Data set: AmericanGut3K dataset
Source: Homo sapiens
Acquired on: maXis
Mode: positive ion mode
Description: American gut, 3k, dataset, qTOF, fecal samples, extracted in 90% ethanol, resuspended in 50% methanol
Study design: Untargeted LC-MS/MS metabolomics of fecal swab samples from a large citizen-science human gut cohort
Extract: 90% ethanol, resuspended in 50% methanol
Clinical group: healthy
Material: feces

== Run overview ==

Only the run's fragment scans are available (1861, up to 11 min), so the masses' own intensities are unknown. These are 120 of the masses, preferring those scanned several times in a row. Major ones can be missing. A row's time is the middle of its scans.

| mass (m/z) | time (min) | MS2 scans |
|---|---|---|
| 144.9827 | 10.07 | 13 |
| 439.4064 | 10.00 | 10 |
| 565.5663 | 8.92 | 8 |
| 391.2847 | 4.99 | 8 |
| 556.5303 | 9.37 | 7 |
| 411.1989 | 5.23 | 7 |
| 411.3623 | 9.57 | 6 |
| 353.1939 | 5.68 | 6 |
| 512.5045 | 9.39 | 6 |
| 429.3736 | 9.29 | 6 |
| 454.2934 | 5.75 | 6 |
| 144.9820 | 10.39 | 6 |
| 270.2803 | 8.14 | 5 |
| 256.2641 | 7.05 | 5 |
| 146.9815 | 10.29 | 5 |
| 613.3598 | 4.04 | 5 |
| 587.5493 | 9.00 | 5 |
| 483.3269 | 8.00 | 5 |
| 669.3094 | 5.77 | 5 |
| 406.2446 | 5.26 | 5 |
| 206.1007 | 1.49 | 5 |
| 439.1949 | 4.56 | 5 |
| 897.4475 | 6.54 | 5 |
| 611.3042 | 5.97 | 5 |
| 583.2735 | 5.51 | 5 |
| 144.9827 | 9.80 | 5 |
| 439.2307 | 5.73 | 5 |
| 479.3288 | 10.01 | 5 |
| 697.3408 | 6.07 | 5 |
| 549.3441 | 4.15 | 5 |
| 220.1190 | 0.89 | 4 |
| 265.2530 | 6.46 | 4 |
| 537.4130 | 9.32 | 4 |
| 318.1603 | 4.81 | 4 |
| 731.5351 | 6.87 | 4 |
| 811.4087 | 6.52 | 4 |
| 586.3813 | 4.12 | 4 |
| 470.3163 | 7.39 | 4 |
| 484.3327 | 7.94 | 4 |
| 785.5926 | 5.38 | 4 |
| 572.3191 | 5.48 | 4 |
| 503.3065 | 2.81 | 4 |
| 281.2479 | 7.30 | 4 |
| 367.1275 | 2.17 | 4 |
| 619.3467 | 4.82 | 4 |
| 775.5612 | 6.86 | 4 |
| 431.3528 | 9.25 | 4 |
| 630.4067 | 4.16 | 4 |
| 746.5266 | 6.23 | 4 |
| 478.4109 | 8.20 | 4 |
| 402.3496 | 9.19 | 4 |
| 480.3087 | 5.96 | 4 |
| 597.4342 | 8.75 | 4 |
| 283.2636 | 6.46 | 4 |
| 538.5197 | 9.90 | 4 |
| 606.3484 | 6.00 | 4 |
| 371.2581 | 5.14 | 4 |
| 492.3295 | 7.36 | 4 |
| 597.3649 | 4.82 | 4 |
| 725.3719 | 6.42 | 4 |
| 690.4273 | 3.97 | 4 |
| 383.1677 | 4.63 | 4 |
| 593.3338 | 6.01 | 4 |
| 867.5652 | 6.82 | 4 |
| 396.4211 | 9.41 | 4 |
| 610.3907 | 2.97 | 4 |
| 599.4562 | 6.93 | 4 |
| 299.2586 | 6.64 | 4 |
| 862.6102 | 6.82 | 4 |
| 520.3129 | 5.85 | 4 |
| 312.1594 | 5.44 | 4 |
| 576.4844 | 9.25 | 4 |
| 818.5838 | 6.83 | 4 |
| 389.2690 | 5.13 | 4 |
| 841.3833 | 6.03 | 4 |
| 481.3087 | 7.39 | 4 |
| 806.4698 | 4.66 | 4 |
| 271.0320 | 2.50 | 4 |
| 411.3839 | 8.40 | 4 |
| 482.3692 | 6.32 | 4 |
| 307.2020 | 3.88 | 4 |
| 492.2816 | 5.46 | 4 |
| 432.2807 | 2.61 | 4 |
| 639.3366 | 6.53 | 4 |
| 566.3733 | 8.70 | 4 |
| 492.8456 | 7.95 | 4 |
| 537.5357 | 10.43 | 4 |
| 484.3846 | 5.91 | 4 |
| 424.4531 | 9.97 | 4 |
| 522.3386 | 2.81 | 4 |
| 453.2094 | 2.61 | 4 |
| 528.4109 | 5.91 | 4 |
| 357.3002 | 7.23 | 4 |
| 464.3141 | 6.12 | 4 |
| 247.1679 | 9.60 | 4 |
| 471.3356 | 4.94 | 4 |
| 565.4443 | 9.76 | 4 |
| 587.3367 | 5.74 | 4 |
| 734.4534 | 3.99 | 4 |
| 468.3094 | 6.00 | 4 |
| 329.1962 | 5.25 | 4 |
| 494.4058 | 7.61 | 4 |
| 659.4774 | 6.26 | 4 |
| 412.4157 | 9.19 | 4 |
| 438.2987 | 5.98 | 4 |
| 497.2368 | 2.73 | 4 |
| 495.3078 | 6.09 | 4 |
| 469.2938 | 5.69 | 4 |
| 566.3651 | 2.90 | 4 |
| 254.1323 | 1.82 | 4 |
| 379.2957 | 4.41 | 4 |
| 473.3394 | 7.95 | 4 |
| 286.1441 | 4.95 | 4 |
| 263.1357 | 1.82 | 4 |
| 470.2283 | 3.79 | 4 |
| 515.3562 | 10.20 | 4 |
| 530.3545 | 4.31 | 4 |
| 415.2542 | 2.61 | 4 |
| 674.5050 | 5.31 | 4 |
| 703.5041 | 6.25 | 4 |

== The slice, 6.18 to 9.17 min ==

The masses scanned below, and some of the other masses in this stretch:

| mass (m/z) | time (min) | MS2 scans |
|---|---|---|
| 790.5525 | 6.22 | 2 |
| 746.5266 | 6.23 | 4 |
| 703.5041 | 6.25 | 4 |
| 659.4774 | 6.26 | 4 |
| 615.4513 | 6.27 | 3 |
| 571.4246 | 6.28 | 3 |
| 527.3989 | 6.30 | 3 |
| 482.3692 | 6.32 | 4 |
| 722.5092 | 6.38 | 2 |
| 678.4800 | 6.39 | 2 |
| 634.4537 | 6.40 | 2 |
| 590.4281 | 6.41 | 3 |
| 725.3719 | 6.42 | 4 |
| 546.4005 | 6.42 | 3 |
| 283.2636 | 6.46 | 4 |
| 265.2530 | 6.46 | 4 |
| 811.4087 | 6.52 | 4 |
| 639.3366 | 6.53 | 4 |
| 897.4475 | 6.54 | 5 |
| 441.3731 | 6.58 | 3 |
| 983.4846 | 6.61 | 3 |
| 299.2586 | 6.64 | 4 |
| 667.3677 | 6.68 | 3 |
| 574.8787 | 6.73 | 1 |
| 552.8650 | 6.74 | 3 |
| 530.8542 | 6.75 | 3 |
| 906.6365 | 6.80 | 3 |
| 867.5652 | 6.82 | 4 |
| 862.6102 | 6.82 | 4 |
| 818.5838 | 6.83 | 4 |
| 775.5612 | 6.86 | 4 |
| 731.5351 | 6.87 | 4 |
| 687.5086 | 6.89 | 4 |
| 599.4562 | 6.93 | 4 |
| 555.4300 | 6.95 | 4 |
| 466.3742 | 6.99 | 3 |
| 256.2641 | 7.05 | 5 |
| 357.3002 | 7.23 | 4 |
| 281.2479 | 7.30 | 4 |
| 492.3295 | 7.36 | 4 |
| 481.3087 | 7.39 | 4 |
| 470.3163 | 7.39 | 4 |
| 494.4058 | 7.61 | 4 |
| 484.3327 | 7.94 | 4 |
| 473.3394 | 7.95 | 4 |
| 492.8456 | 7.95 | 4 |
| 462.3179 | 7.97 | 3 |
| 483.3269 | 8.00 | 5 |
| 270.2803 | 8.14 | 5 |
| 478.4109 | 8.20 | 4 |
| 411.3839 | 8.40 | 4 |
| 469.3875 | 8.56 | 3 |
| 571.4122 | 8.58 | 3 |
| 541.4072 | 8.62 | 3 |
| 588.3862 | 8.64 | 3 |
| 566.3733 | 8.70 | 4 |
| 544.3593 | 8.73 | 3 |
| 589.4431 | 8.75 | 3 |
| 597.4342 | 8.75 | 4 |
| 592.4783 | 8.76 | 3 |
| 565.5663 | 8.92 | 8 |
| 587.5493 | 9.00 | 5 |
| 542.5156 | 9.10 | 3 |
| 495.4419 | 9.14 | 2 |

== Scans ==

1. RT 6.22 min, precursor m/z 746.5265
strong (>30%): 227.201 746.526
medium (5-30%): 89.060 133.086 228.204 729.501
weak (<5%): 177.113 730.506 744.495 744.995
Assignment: Likely CCCCCCCCCCCC(=O)OCCOCCOCCOCCOCCOCCOCCOCCOCCOCCOCCOCCO or a close isomer (C36H72O14, [M+NH4]+). Confidence 0.72. Likely class: Fatty Acyls.
Annotated peaks:
- 89.060: C4H9O2+
- 133.086: C6H13O3+
- 227.201: C14H27O2+
- 729.501: C36H73O14+ (NH3 lost)
- 746.526: precursor

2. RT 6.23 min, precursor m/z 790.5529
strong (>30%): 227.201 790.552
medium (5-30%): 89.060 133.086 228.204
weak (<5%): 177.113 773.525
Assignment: Likely CCCCCCCCCCCC(=O)OCCOCCOCCOCCOCCOCCOCCOCCOCCOCCOCCOCCOCCO or a close isomer (C38H76O15, [M+NH4]+). Confidence 0.74.
Annotated peaks:
- 89.060: C4H9O2+
- 133.086: C6H13O3+
- 227.201: C14H27O2+
- 773.525: C38H77O15+ (NH3 lost)
- 790.552: precursor

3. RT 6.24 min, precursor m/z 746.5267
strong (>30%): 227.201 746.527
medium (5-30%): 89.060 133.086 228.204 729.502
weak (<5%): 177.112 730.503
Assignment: Likely CCCCCCCCCCCC(=O)OCCOCCOCCOCCOCCOCCOCCOCCOCCOCCOCCOCCO or a close isomer (C36H72O14, [M+NH4]+). Confidence 0.72.
Annotated peaks:
- 89.060: C4H9O2+
- 133.086: C6H13O3+
- 227.201: C14H27O2+
- 729.502: C36H73O14+ (NH3 lost)
- 746.527: precursor

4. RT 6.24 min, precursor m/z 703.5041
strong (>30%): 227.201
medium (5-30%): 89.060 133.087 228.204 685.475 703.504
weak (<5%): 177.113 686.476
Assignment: Ion C34H72NO13+, likely [M+NH4]+ of C34H68O13; structure open. The selected precursor is its M+1 isotope peak. Confidence 0.74.

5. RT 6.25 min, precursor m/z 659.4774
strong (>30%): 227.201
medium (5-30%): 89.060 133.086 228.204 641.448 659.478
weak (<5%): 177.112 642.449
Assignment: By mass alone: 133.086 C6H13O3+, 89.060 C4H9O2+. Ranked ion formulas (unconfirmed): C42H63N2O4+ 0.46. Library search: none.

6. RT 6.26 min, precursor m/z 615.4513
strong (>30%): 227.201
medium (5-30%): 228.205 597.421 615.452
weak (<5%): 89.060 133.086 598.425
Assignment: Ranked ion formulas (unconfirmed): C40H59N2O3+ 0.47. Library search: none.

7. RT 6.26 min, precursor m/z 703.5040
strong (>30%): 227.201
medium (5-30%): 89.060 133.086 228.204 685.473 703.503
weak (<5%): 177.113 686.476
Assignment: Ion C34H72NO13+, likely [M+NH4]+ of C34H68O13; structure open. The selected precursor is its M+1 isotope peak. Confidence 0.72.

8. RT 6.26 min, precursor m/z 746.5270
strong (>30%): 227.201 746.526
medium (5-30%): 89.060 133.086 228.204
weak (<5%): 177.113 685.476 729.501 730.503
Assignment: Likely CCCCCCCCCCCC(=O)OCCOCCOCCOCCOCCOCCOCCOCCOCCOCCOCCOCCO or a close isomer (C36H72O14, [M+NH4]+). Confidence 0.72. Likely class: Fatty Acyls.
Annotated peaks:
- 89.060: C4H9O2+
- 133.086: C6H13O3+
- 227.201: C14H27O2+
- 729.501: C36H73O14+ (NH3 lost)
- 746.526: precursor

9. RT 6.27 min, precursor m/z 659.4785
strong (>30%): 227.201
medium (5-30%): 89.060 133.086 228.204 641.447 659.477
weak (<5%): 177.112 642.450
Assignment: By mass alone: 133.086 C6H13O3+, 89.060 C4H9O2+. Ranked ion formulas (unconfirmed): C42H63N2O4+ 0.62; C34H67N4O6S+ 0.38. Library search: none.

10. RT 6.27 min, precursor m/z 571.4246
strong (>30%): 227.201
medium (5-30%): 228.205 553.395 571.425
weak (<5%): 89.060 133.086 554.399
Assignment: Ranked ion formulas (unconfirmed): C38H55N2O2+ 0.40. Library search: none.

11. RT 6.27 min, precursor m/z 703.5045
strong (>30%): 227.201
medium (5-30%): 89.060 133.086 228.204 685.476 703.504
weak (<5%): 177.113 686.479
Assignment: Best ion formula, uncertain: C34H72NO13+. The selected precursor is its M+1 isotope peak. Confidence 0.70.

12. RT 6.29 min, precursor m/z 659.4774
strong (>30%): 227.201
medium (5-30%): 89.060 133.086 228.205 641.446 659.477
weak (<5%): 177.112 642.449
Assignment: By mass alone: 133.086 C6H13O3+, 89.060 C4H9O2+. Ranked ion formulas (unconfirmed): C34H67N4O6S+ 0.58; C42H63N2O4+ 0.42. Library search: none.

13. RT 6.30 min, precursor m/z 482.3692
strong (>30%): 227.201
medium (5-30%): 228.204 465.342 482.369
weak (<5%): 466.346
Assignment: Likely CCCCCCCCCCCC(=O)OCCOCCOCCOCCOCCOCCO or a close isomer (C24H48O8, [M+NH4]+). Confidence 0.77. Likely class: Fatty Acyls.
Annotated peaks:
- 227.201: C14H27O2+
- 465.342: C24H49O8+ (NH3 lost)
- 482.369: precursor

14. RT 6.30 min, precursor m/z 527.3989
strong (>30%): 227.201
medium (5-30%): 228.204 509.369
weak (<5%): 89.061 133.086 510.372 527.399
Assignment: Best ion formula, uncertain: C26H56NO9+. The selected precursor is its M+1 isotope peak. Confidence 0.50.

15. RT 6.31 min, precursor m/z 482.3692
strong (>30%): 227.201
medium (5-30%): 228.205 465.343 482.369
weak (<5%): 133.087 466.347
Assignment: Likely CCCCCCCCCCCC(=O)OCCOCCOCCOCCOCCOCCO or a close isomer (C24H48O8, [M+NH4]+). Confidence 0.77. Likely class: Fatty Acyls.
Annotated peaks:
- 227.201: C14H27O2+
- 465.343: C24H49O8+ (NH3 lost)
- 482.369: precursor

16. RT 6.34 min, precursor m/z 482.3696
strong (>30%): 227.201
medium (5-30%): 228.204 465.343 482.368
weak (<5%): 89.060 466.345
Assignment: Likely CCCCCCCCCCCC(=O)OCCOCCOCCOCCOCCOCCO or a close isomer (C24H48O8, [M+NH4]+). Confidence 0.77. Likely class: Fatty Acyls.
Annotated peaks:
- 227.201: C14H27O2+
- 465.343: C24H49O8+ (NH3 lost)
- 482.368: precursor

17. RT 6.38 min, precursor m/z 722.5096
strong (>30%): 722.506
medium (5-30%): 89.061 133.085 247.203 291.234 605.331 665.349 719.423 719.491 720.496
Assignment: No confident formula. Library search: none.

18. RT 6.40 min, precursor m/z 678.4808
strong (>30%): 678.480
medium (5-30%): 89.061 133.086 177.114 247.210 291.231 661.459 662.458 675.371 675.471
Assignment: The ion is C35H68NO11+. A better scan would help confirm this.

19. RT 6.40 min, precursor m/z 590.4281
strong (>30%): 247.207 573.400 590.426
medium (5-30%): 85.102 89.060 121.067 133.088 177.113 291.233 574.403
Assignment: Tentatively CCCCCCCCCc1ccc(OCCOCCOCCOCCOCCOCCOCCOCCO)cc1 or a related isomer (C31H56O9, [M+NH4]+). A better scan would help confirm this. Confidence 0.50.
Annotated peaks:
- 85.102: C6H13+
- 247.207: C17H27O+
- 291.233: C19H31O2+
- 573.400: C31H57O9+ (NH3 lost)
- 590.426: precursor
Chance of each structure for C31H56O9 [M+NH4]+:
- CCCCCCCCCc1ccc(OCCOCCOCCOCCOCCOCCOCCOCCO)cc1: 0.38
- CCCCCCC(C)(C)c1ccc(OCCOCCOCCOCCOCCOCCOCCOCCO)cc1: 0.18
- CCCCCCCCCc1ccccc1OCCOCCOCCOCCOCCOCCOCCOCCO: 0.04
- CCC(C)CCC(CC)c1ccc(OCCOCCOCCOCCOCCOCCOCCOCCO)cc1: 0.03
- other: 0.37

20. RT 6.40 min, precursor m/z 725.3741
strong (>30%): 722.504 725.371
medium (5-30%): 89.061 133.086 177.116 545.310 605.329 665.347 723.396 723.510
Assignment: Best ion formula, uncertain: C35H58NaO14+. A better scan would help confirm this.

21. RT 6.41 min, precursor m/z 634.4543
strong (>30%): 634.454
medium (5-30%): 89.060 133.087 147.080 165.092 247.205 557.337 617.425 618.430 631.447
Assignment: The ion is C33H64NO10+.

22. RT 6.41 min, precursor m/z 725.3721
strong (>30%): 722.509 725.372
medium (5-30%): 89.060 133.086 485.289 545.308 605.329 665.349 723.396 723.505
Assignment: Best ion formula, uncertain: C35H58NaO14+. A better scan would help confirm this.

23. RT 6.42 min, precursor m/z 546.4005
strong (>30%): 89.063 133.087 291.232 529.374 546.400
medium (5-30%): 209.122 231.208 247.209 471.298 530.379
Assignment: The ion is C29H56NO8+. A better scan would help confirm this.

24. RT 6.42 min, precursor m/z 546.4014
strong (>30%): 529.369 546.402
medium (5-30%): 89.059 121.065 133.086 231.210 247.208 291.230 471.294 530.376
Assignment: The ion is C29H56NO8+. A better scan would help confirm this.

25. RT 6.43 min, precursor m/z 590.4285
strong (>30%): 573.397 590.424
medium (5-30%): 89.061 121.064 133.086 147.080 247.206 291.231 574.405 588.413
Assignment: The ion is C31H60NO9+. A better scan would help confirm this.

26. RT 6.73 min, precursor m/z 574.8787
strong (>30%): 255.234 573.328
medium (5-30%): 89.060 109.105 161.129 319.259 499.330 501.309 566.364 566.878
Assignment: By mass alone: 89.060 C4H9O2+. No confident formula. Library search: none.

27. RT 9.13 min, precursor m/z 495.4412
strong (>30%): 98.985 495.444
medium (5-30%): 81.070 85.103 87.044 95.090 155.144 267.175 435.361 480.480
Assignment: Best ion formula, uncertain: C31H59O4+.

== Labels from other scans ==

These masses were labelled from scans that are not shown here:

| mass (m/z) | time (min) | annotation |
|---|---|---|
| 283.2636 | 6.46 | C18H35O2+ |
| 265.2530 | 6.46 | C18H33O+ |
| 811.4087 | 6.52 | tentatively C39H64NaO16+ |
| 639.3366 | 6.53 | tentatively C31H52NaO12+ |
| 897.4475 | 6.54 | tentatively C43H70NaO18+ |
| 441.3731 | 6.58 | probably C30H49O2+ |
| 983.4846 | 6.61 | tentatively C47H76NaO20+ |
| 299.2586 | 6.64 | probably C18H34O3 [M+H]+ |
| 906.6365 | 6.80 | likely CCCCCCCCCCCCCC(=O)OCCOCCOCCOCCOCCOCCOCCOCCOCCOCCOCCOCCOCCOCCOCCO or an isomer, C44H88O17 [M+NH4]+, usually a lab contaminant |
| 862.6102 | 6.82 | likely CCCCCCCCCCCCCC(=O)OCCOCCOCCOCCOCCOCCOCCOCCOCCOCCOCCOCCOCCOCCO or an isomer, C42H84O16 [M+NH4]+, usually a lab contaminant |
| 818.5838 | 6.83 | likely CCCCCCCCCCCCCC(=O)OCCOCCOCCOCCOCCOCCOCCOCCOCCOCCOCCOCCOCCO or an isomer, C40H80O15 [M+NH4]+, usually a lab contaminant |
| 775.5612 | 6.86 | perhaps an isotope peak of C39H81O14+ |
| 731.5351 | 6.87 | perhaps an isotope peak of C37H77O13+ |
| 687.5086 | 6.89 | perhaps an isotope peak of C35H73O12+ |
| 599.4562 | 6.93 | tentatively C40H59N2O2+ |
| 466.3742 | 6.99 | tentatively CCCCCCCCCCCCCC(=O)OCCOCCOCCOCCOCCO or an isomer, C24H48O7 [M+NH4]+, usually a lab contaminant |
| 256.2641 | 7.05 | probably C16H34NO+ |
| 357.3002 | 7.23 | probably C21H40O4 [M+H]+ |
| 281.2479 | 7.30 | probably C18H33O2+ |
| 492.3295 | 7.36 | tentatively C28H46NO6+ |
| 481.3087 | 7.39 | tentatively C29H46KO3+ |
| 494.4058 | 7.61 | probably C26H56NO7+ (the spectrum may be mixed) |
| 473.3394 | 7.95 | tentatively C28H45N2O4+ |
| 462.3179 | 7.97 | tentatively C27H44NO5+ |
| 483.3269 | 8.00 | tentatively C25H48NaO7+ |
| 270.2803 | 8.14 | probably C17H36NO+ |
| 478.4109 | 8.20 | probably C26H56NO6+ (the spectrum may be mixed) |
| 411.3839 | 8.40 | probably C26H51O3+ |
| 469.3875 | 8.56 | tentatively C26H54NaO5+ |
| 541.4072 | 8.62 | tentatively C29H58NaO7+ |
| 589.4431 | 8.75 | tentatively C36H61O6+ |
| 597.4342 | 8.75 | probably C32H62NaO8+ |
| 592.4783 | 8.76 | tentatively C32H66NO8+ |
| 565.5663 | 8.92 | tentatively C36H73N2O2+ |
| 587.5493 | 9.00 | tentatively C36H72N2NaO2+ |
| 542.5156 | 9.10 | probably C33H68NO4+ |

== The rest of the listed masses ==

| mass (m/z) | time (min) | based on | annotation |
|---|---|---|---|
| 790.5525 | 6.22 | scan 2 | likely CCCCCCCCCCCC(=O)OCCOCCOCCOCCOCCOCCOCCOCCOCCOCCOCCOCCOCCO or an isomer, C38H76O15 [M+NH4]+, usually a lab contaminant |
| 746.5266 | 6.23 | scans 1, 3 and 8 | likely CCCCCCCCCCCC(=O)OCCOCCOCCOCCOCCOCCOCCOCCOCCOCCOCCOCCO or an isomer, C36H72O14 [M+NH4]+, usually a lab contaminant |
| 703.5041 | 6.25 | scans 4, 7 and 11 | perhaps an isotope peak of C34H72NO13+, in a PEG-type series, so probably a contaminant |
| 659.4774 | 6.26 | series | probably an ethoxylated polymer, in a series with steps of C2H4O |
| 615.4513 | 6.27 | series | probably an ethoxylated polymer, in a series with steps of C2H4O |
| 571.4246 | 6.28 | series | probably an ethoxylated polymer, in a series with steps of C2H4O |
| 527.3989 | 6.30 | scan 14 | perhaps an isotope peak of C26H56NO9+, in a PEG-type series, so probably a contaminant |
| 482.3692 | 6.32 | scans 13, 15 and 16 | likely CCCCCCCCCCCC(=O)OCCOCCOCCOCCOCCOCCO or an isomer, C24H48O8 [M+NH4]+, usually a lab contaminant |
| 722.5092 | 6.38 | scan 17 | unknown |
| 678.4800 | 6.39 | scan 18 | probably C35H68NO11+ |
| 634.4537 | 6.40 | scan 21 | probably C33H64NO10+ |
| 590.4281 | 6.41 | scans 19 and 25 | tentatively CCCCCCCCCc1ccc(OCCOCCOCCOCCOCCOCCOCCOCCO)cc1 or an isomer, C31H56O9 [M+NH4]+, usually a lab contaminant |
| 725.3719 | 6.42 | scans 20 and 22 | tentatively C35H58NaO14+ |
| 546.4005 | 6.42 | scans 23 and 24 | probably C29H56NO8+ |
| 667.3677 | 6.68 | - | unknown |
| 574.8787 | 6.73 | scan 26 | unknown |
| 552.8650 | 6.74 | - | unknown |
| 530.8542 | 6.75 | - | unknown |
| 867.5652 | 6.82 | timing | probably [M+Na]+ of the molecule that gives 862.6102 (C42H84O16), usually a lab contaminant |
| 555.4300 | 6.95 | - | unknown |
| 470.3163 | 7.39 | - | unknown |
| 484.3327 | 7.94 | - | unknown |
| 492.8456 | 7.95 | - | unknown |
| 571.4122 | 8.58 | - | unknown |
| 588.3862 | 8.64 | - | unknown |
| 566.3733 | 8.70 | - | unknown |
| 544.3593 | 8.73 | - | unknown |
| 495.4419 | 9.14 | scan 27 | tentatively C31H59O4+ |

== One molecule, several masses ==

- At 6.82 min, 2 masses probably come from one molecule, likely CCCCCCCCCCCCCC(=O)OCCOCCOCCOCCOCCOCCOCCOCCOCCOCCOCCOCCOCCOCCO or an isomer (C42H84O16), usually a lab contaminant: 862.6102 [M+NH4]+ and 867.5652 [M+Na]+.